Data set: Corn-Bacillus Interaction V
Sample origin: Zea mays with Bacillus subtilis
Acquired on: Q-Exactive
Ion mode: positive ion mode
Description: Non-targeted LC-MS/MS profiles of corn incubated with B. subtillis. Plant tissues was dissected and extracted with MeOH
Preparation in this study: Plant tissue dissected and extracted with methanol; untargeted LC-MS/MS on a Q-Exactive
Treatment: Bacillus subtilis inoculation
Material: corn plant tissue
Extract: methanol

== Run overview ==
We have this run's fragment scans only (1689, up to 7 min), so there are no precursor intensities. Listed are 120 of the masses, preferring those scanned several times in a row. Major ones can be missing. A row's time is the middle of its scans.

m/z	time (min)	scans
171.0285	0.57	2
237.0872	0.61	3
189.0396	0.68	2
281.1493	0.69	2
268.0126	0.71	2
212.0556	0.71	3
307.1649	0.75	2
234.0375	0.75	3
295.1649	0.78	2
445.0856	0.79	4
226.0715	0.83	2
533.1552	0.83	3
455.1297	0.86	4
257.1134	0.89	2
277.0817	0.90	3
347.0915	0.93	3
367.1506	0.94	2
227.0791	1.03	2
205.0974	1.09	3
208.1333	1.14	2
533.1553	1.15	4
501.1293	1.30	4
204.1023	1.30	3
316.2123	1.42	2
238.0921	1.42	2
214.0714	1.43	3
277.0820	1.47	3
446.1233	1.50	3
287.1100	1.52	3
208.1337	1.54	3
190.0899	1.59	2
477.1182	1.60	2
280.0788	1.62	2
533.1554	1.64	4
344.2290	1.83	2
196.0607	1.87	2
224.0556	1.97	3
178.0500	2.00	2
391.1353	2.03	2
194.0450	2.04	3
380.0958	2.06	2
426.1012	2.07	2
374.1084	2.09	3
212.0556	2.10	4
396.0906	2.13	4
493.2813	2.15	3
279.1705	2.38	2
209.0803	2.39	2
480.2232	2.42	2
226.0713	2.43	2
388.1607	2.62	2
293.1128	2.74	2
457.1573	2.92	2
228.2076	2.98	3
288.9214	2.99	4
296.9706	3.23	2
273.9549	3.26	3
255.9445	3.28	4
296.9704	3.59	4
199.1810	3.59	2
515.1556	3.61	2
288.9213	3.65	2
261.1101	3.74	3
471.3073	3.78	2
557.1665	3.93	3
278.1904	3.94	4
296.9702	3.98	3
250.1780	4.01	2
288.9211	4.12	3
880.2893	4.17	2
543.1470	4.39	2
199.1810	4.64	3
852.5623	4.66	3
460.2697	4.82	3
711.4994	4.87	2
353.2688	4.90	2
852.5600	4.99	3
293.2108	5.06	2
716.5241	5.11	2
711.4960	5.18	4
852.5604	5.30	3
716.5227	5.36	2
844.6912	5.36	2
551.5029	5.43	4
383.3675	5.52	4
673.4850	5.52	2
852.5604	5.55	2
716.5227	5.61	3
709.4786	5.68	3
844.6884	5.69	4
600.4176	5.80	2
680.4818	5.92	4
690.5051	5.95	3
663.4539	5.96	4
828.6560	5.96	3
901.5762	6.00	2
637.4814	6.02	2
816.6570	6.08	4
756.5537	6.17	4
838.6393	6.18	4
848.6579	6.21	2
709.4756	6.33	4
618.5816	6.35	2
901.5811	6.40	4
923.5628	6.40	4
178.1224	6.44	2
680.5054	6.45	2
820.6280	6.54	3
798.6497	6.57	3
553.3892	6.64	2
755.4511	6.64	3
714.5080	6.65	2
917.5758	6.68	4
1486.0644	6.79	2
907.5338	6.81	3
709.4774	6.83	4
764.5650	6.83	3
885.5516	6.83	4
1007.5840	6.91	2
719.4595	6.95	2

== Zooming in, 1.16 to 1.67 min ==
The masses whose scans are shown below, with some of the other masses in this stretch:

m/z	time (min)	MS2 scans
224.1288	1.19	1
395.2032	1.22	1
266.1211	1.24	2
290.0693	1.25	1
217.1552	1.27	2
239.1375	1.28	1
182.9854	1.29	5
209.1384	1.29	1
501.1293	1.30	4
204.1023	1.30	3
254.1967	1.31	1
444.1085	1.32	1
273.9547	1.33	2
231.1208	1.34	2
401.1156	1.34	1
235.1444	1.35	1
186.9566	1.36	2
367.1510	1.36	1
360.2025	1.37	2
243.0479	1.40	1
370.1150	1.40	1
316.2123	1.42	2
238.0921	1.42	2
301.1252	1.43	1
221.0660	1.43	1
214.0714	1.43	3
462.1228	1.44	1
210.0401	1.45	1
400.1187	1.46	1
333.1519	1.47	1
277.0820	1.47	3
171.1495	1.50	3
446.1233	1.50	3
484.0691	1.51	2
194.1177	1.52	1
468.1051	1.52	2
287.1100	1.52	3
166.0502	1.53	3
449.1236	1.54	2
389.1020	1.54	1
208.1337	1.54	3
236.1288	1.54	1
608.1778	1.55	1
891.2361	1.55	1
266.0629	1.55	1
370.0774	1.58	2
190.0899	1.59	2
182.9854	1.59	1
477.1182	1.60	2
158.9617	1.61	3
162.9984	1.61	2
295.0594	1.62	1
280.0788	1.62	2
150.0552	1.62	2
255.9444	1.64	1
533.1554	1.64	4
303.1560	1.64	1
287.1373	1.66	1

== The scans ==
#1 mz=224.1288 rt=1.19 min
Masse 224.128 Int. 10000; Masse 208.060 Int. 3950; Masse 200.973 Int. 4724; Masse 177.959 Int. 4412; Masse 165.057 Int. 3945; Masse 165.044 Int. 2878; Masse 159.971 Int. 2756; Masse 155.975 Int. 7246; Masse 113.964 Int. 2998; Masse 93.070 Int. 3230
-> Best ion formula, uncertain: C12H18NO3+. This scan alone may not settle the call. Some main peaks are unassigned, so the spectrum may be mixed.

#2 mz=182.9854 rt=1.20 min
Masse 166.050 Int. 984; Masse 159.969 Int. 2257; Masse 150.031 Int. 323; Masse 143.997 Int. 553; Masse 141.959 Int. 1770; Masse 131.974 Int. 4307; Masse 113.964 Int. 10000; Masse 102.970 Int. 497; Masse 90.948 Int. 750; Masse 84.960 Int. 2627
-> Likely inorganic or metal-containing ion.

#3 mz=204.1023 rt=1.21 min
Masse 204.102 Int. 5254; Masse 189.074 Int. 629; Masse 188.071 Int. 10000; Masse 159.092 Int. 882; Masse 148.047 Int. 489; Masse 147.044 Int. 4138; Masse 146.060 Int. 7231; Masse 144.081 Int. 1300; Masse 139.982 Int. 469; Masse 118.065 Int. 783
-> Composition C12H14NO2+; not identified further.
Chance of each structure for C12H13NO2 [M+H]+:
- N-cyclopropyl-3-(4-hydroxyphenyl)prop-2-enamide, O=C(C=Cc1ccc(O)cc1)NC1CC1, p=45%
- 4-(5-hydroxy-1H-indol-3-yl)butan-2-one, CC(=O)CCc1c[nH]c2ccc(O)cc12, p=5%
- 3-(4-hydroxyphenyl)-N-prop-2-enylprop-2-enamide, C=CCNC(=O)C=Cc1ccc(O)cc1, p=5%
- none of these, p=45%
Peaks:
- 118.065 C8H8N+ (loss of C4H6O2)
- 144.081 C10H10N+ (loss of C2H4O2)
- 146.060 C9H8NO+ (loss of C3H6O)
- 147.044 C9H7O2+ (loss of C3H7N)
- 188.071 C11H10NO2+ (loss of CH4)
- 204.102 C12H14NO2+ (precursor)

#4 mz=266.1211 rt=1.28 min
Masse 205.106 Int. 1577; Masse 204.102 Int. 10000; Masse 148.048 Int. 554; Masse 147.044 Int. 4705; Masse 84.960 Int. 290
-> C14H20NO2S+; most likely C14H20NO2S as [M]+. No structure assigned.
Chance of each structure for C14H20NO2S [M]+:
- C[S+](C)CCCNC(=O)C=Cc1ccc(O)cc1 (in silico), p=24%
- none of these, p=76%
Peaks:
- 147.044 C9H7O2+
- 204.102 C12H14NO2+ (loss of C2H6S)

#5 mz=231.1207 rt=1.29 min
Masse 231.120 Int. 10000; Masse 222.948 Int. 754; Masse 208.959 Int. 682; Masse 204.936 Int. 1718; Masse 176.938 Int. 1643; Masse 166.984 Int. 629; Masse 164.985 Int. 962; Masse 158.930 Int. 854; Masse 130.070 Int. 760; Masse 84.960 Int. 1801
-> Unassigned.

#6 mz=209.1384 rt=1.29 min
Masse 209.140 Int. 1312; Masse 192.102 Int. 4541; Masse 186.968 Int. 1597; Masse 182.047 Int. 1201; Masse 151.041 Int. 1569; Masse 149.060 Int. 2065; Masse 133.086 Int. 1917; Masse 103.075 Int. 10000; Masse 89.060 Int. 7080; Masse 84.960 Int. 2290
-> Tentatively COCCOCCOCCOCCO (C9H20O5, [M+H]+). Class: Organooxygen compounds.
Chance of each structure for C9H20O5 [M+H]+:
- COCCOCCOCCOCCO, p=67%
- none of these, p=33%
Peaks:
- 89.060 C4H9O2+
- 103.075 C5H11O2+
- 133.086 C6H13O3+ (loss of C3H8O2)
- 209.140 C9H21O5+ (precursor)

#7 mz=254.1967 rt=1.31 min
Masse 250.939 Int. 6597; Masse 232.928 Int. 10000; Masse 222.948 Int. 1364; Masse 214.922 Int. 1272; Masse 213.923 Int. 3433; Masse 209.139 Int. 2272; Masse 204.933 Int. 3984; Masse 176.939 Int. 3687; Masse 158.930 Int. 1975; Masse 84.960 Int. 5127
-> Best ion formula, uncertain: C11H28NO5+. This scan alone may not settle the call. Some main peaks are unassigned, so the spectrum may be mixed.

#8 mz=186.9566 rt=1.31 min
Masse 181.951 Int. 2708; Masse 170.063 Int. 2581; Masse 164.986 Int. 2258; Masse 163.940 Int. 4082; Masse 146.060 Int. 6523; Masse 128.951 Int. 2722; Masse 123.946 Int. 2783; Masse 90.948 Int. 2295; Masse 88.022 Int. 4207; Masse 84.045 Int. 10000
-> Likely inorganic or metal-containing ion.

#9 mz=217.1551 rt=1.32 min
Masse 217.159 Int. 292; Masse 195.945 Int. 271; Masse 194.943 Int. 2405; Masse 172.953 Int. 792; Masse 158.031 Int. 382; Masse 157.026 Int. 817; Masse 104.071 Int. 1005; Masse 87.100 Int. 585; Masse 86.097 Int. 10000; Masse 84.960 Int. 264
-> C10H21N2O3+; most likely C10H20N2O3 as [M+H]+. No structure assigned. Class: Carboxylic acids and derivatives.
Peaks:
- 86.097 C5H12N+
- 104.071 C4H10NO2+

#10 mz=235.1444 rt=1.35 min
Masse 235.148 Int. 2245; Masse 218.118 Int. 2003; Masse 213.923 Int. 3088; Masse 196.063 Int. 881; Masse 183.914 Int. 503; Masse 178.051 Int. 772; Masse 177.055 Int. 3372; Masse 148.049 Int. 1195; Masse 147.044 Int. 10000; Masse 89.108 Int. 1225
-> Likely Coumaroyl putrescin, NCCCCNC(=O)C=Cc1ccc(O)cc1 (C13H18N2O2, [M+H]+). This scan alone may not settle the call.
Chance of each structure for C13H18N2O2 [M+H]+:
- Coumaroyl putrescin, NCCCCNC(=O)C=Cc1ccc(O)cc1, p=81%
- none of these, p=19%
Peaks:
- 89.108 C4H13N2+ (piece *NCCCCN)
- 147.044 C9H7O2+ coumaroyl acylium
- 218.118 C13H16NO2+ (loss of NH3)

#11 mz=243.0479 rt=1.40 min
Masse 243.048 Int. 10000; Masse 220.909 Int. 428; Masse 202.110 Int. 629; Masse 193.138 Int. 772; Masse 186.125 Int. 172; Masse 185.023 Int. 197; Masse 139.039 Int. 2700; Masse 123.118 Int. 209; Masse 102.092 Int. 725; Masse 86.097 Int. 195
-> C8H12NaO7+; most likely C8H12O7 as [M+Na]+. No structure assigned. Another ion of the same compound would help confirm this.
Peaks:
- 139.039 C7H7O3+
- 243.048 C8H12NaO7+ (precursor)

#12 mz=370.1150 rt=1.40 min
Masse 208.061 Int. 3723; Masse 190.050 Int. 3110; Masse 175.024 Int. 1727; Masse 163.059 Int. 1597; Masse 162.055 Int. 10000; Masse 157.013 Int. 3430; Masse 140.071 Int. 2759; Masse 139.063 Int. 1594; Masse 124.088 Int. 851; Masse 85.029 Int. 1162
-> C16H20NO9+; most likely C16H19NO9 as [M+H]+. No structure assigned.
Peaks:
- 85.029 C4H5O2+
- 139.063 C7H9NO2+•
- 140.071 C7H10NO2+
- 157.013 C6H5O5+
- 162.055 C9H8NO2+
- 175.024 C6H7O6+
- 190.050 C10H8NO3+
- 208.061 C10H10NO4+

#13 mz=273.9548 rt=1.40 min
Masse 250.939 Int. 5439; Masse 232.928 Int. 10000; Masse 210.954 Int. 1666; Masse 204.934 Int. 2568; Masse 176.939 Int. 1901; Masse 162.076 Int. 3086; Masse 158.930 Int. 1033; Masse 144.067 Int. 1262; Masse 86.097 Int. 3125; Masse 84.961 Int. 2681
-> Likely inorganic or metal-containing ion.

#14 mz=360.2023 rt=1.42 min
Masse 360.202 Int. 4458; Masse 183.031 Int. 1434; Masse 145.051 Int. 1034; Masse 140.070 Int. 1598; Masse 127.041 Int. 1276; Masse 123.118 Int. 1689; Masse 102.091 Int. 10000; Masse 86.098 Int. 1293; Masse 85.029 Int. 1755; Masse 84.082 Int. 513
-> Best ion formula, uncertain: C17H30NO7+. This scan alone may not settle the call.
Peaks:
- 84.082 C5H10N+
- 85.029 C4H5O2+
- 86.098 C5H12N+
- 102.091 C5H12NO+
- 140.070 C7H10NO2+
- 145.051 C9H7NO+•
- 360.202 C17H30NO7+ (precursor)

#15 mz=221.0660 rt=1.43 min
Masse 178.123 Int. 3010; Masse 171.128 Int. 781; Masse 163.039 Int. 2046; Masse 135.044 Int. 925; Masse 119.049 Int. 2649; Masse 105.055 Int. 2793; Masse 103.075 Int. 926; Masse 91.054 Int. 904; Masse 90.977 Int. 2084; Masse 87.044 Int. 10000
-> Appears at about the same time as scan 11, and together they fit one molecule, C8H12O7, as [M+Na]+ there and [M+H]+ here. The ion is then C8H13O7+.
Peaks:
- 87.044 C4H7O2+
- 91.054 C7H7+
- 103.075 C5H11O2+
- 105.055 C4H9O3+

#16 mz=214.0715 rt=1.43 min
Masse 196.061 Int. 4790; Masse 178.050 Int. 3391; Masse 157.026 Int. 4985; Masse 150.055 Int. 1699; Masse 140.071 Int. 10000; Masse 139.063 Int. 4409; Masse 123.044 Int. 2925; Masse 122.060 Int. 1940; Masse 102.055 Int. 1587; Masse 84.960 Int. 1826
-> C9H12NO5+; most likely C9H11NO5 as [M+H]+. No structure assigned.
Peaks:
- 102.055 C4H8NO2+
- 122.060 C7H8NO+ (loss of C2H4O4)
- 123.044 C7H7O2+ (loss of C2H5NO3)
- 139.063 C7H9NO2+•
- 140.071 C7H10NO2+ (loss of C2H2O3)
- 150.055 C8H8NO2+ (loss of CH2O2 + H2O)
- 178.050 C9H8NO3+ (loss of 2 H2O)
- 196.061 C9H10NO4+ (loss of H2O)

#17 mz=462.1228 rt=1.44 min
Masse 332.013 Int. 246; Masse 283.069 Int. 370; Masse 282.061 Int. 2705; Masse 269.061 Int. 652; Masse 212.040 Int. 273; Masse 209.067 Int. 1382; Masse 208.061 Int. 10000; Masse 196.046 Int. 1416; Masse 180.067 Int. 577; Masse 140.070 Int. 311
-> Best ion formula, uncertain: C18H24NO13+.
Peaks:
- 196.046 C5H10NO7+
- 208.061 C10H10NO4+
- 282.061 C12H12NO7+

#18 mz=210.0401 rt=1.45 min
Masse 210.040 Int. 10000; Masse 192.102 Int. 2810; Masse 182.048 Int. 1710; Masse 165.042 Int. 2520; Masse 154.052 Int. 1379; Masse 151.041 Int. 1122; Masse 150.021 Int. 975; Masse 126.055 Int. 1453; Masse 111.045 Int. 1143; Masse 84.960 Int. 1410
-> Composition C9H8NO5+; not identified further. This scan alone may not settle the call.

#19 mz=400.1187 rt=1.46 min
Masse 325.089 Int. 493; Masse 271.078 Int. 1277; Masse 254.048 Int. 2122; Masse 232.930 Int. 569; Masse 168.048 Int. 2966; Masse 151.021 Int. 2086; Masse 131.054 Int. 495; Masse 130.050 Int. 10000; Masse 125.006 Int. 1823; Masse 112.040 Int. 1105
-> C16H22N3O7S+; most likely C16H21N3O7S as [M+H]+. No structure assigned.
Chance of each structure for C16H21N3O7S [M+H]+:
- NC(CCC(=O)NC(CSc1ccc(O)cc1)C(=O)NCC(=O)O)C(=O)O (in silico), p=12%
- NC(CCC(=O)NC(CSc1ccccc1O)C(=O)NCC(=O)O)C(=O)O (in silico), p=7%
- NC(CCC(=O)NC(CSc1cccc(O)c1)C(=O)NCC(=O)O)C(=O)O (in silico), p=3%
- none of these, p=78%
Peaks:
- 112.040 C5H6NO2+
- 125.006 C6H5OS+
- 130.050 C5H8NO3+
- 151.021 C8H7OS+
- 168.048 C8H10NOS+
- 254.048 C11H12NO4S+
- 271.078 C14H13N3OS+•

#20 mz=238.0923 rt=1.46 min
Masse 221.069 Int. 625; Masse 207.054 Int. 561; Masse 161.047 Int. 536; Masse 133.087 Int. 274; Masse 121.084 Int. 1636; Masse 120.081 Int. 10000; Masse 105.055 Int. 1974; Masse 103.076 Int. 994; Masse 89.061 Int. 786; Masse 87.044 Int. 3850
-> Elutes with scan 11, and together they fit one molecule, C8H12O7, as [M+Na]+ there and [M+NH4]+ here. So this ion is probably C8H16NO7+.

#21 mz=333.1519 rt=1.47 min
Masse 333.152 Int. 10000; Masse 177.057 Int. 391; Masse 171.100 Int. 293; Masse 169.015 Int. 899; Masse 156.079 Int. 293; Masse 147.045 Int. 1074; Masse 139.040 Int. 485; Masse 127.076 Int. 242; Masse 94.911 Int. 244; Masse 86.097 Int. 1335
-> Precursor loses C6H10O5 to 171.100. By mass alone: 139.040 C7H7O3+, 127.076 C7H11O2+, 86.097 C5H12N+. Commonly read as 86.097 (leucine or isoleucine immonium), though other structures fit.

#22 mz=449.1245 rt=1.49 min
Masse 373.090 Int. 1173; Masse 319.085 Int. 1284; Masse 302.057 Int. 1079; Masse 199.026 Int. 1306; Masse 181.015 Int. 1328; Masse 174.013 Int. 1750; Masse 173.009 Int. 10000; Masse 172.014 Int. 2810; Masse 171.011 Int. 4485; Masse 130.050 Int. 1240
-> By mass alone: 130.050 C5H8NO3+.

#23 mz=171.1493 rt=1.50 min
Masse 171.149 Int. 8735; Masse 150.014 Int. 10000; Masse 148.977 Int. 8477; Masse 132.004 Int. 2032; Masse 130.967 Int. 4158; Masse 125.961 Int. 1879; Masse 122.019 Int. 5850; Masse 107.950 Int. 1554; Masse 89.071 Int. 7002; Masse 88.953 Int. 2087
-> Best ion formula, uncertain: C9H19N2O+. Possibly formed in the source. Some main peaks are unassigned, so the spectrum may be mixed.

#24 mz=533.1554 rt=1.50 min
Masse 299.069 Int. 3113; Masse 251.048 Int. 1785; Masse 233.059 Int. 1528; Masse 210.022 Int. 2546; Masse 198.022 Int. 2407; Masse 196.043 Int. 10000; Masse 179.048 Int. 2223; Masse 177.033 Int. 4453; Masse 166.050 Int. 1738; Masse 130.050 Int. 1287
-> C20H29N4O11S+; most likely C20H28N4O11S as [M+H]+. No structure assigned. Class: Carboxylic acids and derivatives.
Peaks:
- 130.050 C5H8NO3+
- 166.050 C8H8NO3+
- 196.043 C9H10NO2S+
- 198.022 C8H8NO3S+
- 210.022 C9H8NO3S+
- 299.069 C12H15N2O5S+

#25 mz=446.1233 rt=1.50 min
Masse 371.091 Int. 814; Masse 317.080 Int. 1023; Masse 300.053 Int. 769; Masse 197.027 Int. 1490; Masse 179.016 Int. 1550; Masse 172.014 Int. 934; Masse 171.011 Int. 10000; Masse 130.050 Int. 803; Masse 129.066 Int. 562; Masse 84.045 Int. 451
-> C17H24N3O9S+; most likely C17H23N3O9S as [M+H]+. No structure assigned.
Chance of each structure for C17H23N3O9S [M+H]+:
- COc1cc(O)cc(SCC(NC(=O)CCC(N)C(=O)O)C(=O)NCC(=O)O)c1O, p=7%
- Cc1c(O)cc(O)c(O)c1SCC(NC(=O)CCC(N)C(=O)O)C(=O)NCC(=O)O (in silico), p=4%
- Cc1cc(O)c(O)c(O)c1SCC(NC(=O)CCC(N)C(=O)O)C(=O)NCC(=O)O (in silico), p=4%
- Cc1c(SCC(NC(=O)CCC(N)C(=O)O)C(=O)NCC(=O)O)cc(O)c(O)c1O (in silico), p=3%
- none of these, p=82%
Peaks:
- 84.045 C4H6NO+
- 129.066 C5H9N2O2+
- 130.050 C5H8NO3+
- 171.011 C7H7O3S+
- 179.016 C9H7O2S+
- 197.027 C9H9O3S+
- 300.053 C12H14NO6S+
- 317.080 C12H17N2O6S+
- 371.091 C15H19N2O7S+ (loss of C2H5NO2)

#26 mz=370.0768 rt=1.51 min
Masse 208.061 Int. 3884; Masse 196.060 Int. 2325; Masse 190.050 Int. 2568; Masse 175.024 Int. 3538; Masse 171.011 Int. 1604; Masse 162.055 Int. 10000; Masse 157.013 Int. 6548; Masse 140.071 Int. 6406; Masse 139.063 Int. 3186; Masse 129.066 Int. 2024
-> Best ion formula, uncertain: C15H16NO10+. This scan alone may not settle the call.
Peaks:
- 139.063 C7H9NO2+•
- 140.071 C7H10NO2+
- 157.013 C6H5O5+
- 162.055 C9H8NO2+
- 175.024 C6H7O6+
- 190.050 C10H8NO3+
- 196.060 C9H10NO4+
- 208.061 C10H10NO4+

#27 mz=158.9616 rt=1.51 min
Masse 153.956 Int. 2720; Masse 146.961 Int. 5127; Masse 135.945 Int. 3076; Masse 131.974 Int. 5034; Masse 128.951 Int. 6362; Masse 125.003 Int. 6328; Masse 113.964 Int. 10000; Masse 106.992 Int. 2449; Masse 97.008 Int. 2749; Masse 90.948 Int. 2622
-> Likely salt cluster ion.

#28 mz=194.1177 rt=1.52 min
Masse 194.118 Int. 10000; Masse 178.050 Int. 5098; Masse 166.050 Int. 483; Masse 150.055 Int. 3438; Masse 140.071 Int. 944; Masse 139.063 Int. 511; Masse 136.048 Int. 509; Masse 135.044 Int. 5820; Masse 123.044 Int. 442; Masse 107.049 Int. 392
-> Composition C11H16NO2+; not identified further.
Peaks:
- 107.049 C7H7O+ (loss of C4H9NO)
- 123.044 C7H7O2+ (loss of C4H9N)
- 135.044 C8H7O2+ (loss of C3H9N)
- 140.071 C7H10NO2+ (loss of C4H6)
- 150.055 C8H8NO2+ (loss of C3H8)
- 194.118 C11H16NO2+ (precursor)

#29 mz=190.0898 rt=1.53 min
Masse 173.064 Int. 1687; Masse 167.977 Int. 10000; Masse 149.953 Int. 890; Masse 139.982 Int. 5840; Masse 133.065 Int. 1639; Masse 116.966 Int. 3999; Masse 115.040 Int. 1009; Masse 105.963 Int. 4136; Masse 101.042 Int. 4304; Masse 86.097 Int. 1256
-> Best ion formula, uncertain: C8H16NO2S+. The call may need more than this one scan. Some main peaks are unassigned, so the spectrum may be mixed.

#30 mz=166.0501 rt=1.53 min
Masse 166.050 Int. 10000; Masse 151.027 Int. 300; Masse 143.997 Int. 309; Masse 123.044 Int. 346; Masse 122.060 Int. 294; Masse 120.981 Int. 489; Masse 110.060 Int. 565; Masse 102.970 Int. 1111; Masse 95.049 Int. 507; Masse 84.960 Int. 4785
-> Reads as calcium adduct ion (CaC2H12N3O3+).

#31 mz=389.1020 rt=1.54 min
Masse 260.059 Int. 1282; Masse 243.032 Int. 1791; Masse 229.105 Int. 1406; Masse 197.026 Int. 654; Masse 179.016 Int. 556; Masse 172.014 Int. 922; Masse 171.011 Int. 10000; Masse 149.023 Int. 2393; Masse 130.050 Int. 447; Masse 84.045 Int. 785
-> Precursor loses C5H7NO3 to 260.059. By mass alone: 84.045 C4H6NO+. Formula candidates: C15H21N2O8S+, score 0.28.

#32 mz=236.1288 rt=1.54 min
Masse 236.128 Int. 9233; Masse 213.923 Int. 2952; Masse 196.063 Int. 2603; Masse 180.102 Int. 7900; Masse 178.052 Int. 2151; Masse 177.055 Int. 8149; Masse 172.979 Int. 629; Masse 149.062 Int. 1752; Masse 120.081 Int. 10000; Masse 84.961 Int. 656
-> C13H18NO3+; most likely C13H17NO3 as [M+H]+. No structure assigned.
Chance of each structure for C13H17NO3 [M+H]+:
- Phe-C4:0, CCCC(=O)NC(Cc1ccccc1)C(=O)O, p=13%
- methyl (2S)-3-phenyl-2-(propanoylamino)propanoate, CCC(=O)NC(Cc1ccccc1)C(=O)OC, p=5%
- none of these, p=82%
Peaks:
- 120.081 C8H10N+
- 177.055 C10H9O3+ (loss of C3H9N)
- 180.102 C10H14NO2+ (loss of C3H4O)
- 236.128 C13H18NO3+ (precursor)

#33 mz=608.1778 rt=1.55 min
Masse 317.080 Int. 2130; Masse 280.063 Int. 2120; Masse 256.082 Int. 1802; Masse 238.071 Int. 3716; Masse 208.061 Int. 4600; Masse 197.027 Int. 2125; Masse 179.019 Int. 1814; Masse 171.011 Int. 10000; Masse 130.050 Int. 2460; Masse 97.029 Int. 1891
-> By mass alone: 130.050 C5H8NO3+.

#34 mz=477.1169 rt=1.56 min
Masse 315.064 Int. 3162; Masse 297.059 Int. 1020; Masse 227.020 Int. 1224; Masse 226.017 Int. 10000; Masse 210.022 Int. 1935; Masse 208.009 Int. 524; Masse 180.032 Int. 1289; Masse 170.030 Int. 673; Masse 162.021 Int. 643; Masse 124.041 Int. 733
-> C18H25N2O11S+; most likely C18H24N2O11S as [M+H]+. No structure assigned.
Peaks:
- 170.030 C3H8NO7+
- 208.009 C5H6NO8+
- 210.022 C9H8NO3S+
- 226.017 C9H8NO4S+
- 315.064 C12H15N2O6S+

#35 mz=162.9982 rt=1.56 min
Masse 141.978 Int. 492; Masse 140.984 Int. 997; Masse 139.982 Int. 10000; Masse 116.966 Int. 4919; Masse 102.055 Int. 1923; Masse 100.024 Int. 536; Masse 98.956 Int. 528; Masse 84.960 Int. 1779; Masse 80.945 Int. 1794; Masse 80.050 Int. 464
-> Likely inorganic or metal-containing ion.

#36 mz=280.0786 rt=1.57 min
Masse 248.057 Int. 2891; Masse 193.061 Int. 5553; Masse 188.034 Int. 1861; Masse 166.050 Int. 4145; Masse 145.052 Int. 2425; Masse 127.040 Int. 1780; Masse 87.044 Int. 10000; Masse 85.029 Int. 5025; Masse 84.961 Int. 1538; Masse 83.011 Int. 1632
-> By mass alone: 87.044 C4H7O2+, 85.029 C4H5O2+.

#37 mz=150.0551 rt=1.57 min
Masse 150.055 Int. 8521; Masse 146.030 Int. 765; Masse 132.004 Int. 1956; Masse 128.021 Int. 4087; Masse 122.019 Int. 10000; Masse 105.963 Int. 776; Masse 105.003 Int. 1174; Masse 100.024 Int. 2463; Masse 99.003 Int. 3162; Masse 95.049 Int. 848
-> Best ion formula, uncertain: C8H8NO2+. The call may need more than this one scan. Some main peaks are unassigned, so the spectrum may be mixed.

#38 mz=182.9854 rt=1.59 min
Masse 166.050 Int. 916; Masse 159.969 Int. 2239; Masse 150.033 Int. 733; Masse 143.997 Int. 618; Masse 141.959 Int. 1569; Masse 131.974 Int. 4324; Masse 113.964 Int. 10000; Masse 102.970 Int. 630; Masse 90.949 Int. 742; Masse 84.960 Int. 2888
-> Likely inorganic or metal-containing ion.

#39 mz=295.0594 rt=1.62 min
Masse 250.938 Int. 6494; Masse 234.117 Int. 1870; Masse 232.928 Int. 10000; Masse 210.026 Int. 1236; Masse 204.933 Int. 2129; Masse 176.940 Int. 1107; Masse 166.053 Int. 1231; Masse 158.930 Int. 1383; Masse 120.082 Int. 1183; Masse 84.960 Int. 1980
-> Likely inorganic or metal-containing ion.

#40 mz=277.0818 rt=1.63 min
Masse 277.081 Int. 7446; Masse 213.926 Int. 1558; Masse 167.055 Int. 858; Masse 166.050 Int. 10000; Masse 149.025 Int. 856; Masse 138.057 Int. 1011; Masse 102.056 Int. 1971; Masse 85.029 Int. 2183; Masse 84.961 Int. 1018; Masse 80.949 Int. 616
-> Formula candidates: C13H13N2O5+, score 0.61. The first would be C13H12N2O5 as [M+H]+. Assuming C13H13N2O5+: assigned ions: 166.050 C8H8NO3+, 102.056 C4H8NO2+, 85.029 C4H5O2+.

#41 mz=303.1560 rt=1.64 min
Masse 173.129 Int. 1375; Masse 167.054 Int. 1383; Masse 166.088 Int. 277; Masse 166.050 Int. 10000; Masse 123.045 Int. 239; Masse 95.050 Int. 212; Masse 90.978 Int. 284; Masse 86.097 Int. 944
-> Best ion formula, uncertain: C13H23N2O6+. This scan alone may not settle the call.
Peaks:
- 86.097 C5H12N+
- 166.050 C8H8NO3+
- 173.129 C8H17N2O2+

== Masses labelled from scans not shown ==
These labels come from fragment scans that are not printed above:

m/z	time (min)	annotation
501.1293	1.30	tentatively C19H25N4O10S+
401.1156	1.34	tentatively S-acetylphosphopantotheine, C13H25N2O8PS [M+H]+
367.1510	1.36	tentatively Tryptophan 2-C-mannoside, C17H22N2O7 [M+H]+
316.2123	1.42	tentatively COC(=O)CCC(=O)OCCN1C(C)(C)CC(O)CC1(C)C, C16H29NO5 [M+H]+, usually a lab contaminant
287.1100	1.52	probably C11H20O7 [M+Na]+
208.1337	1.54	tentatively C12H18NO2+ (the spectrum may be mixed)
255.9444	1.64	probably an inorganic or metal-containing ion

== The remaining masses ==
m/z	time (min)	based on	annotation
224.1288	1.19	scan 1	tentatively C12H18NO3+ (the spectrum may be mixed)
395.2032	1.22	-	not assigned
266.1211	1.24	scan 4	probably C14H20NO2S [M]+
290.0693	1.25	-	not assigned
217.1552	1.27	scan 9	probably C10H20N2O3 [M+H]+
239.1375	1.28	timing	probably [M+Na]+ of the molecule that gives 217.1552 (C10H20N2O3)
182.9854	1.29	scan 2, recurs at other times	probably an inorganic or metal-containing ion (perhaps background, or a peak's tail)
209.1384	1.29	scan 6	tentatively COCCOCCOCCOCCO, C9H20O5 [M+H]+, usually a lab contaminant
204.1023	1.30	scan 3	C12H14NO2+
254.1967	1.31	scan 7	tentatively C11H28NO5+ (the spectrum may be mixed)
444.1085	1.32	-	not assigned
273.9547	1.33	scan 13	probably an inorganic or metal-containing ion
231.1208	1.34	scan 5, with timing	probably [M+Na]+ of the molecule that gives 209.1384 (tentatively COCCOCCOCCOCCO), usually a lab contaminant
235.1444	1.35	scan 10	likely Coumaroyl putrescin, C13H18N2O2 [M+H]+
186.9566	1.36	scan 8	probably an inorganic or metal-containing ion
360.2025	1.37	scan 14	tentatively C17H30NO7+
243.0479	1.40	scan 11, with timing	probably [M+Na]+ of the molecule that gives 238.0921 (C8H12O7)
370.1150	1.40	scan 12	probably C16H19NO9 [M+H]+
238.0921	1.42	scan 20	probably C8H12O7 [M+NH4]+
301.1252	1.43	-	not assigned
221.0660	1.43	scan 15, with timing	probably [M+H]+ of the molecule that gives 238.0921 (C8H12O7)
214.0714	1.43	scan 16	probably C9H11NO5 [M+H]+
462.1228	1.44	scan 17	tentatively C18H24NO13+
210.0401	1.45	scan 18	probably C9H8NO5+
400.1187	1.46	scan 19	probably C16H21N3O7S [M+H]+
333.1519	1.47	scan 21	not assigned
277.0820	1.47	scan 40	not assigned
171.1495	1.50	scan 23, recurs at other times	tentatively C9H19N2O+ (the spectrum may be mixed) (perhaps background, or a peak's tail)
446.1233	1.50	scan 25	probably C17H23N3O9S [M+H]+
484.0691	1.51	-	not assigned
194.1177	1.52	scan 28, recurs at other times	C11H16NO2+ (perhaps background, or a peak's tail)
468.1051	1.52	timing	probably [M+Na]+ of the molecule that gives 446.1233 (C17H23N3O9S)
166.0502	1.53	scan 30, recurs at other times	probably a calcium adduct ion (perhaps background, or a peak's tail)
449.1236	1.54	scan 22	not assigned
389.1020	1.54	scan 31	not assigned
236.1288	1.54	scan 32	probably C13H17NO3 [M+H]+
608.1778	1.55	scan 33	not assigned
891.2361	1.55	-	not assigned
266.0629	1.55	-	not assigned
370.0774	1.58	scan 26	tentatively C15H16NO10+
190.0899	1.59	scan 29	tentatively C8H16NO2S+ (the spectrum may be mixed)
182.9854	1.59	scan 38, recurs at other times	probably an inorganic or metal-containing ion (perhaps background, or a peak's tail)
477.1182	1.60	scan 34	probably C18H24N2O11S [M+H]+
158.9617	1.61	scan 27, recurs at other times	probably a salt cluster ion (perhaps background, or a peak's tail)
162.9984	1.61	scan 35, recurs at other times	probably an inorganic or metal-containing ion (perhaps background, or a peak's tail)
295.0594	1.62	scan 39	probably an inorganic or metal-containing ion
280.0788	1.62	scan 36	not assigned
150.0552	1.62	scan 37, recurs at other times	tentatively C8H8NO2+ (the spectrum may be mixed) (perhaps background, or a peak's tail)
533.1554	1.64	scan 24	probably C20H28N4O11S [M+H]+
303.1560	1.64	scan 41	tentatively C13H23N2O6+
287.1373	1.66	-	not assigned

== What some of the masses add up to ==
- At 1.27 min, 2 masses probably come from one molecule, C10H20N2O3: 217.1552 [M+H]+ and 239.1375 [M+Na]+.
- At 1.29 min, 2 masses probably come from one molecule, tentatively COCCOCCOCCOCCO (C9H20O5), usually a lab contaminant: 209.1384 [M+H]+ and 231.1208 [M+Na]+.
- At 1.42 min, 3 masses probably come from one molecule, C8H12O7: 238.0921 [M+NH4]+, 221.0660 [M+H]+ and 243.0479 [M+Na]+.
- At 1.50 min, 2 masses probably come from one molecule, C17H23N3O9S: 446.1233 [M+H]+ and 468.1051 [M+Na]+.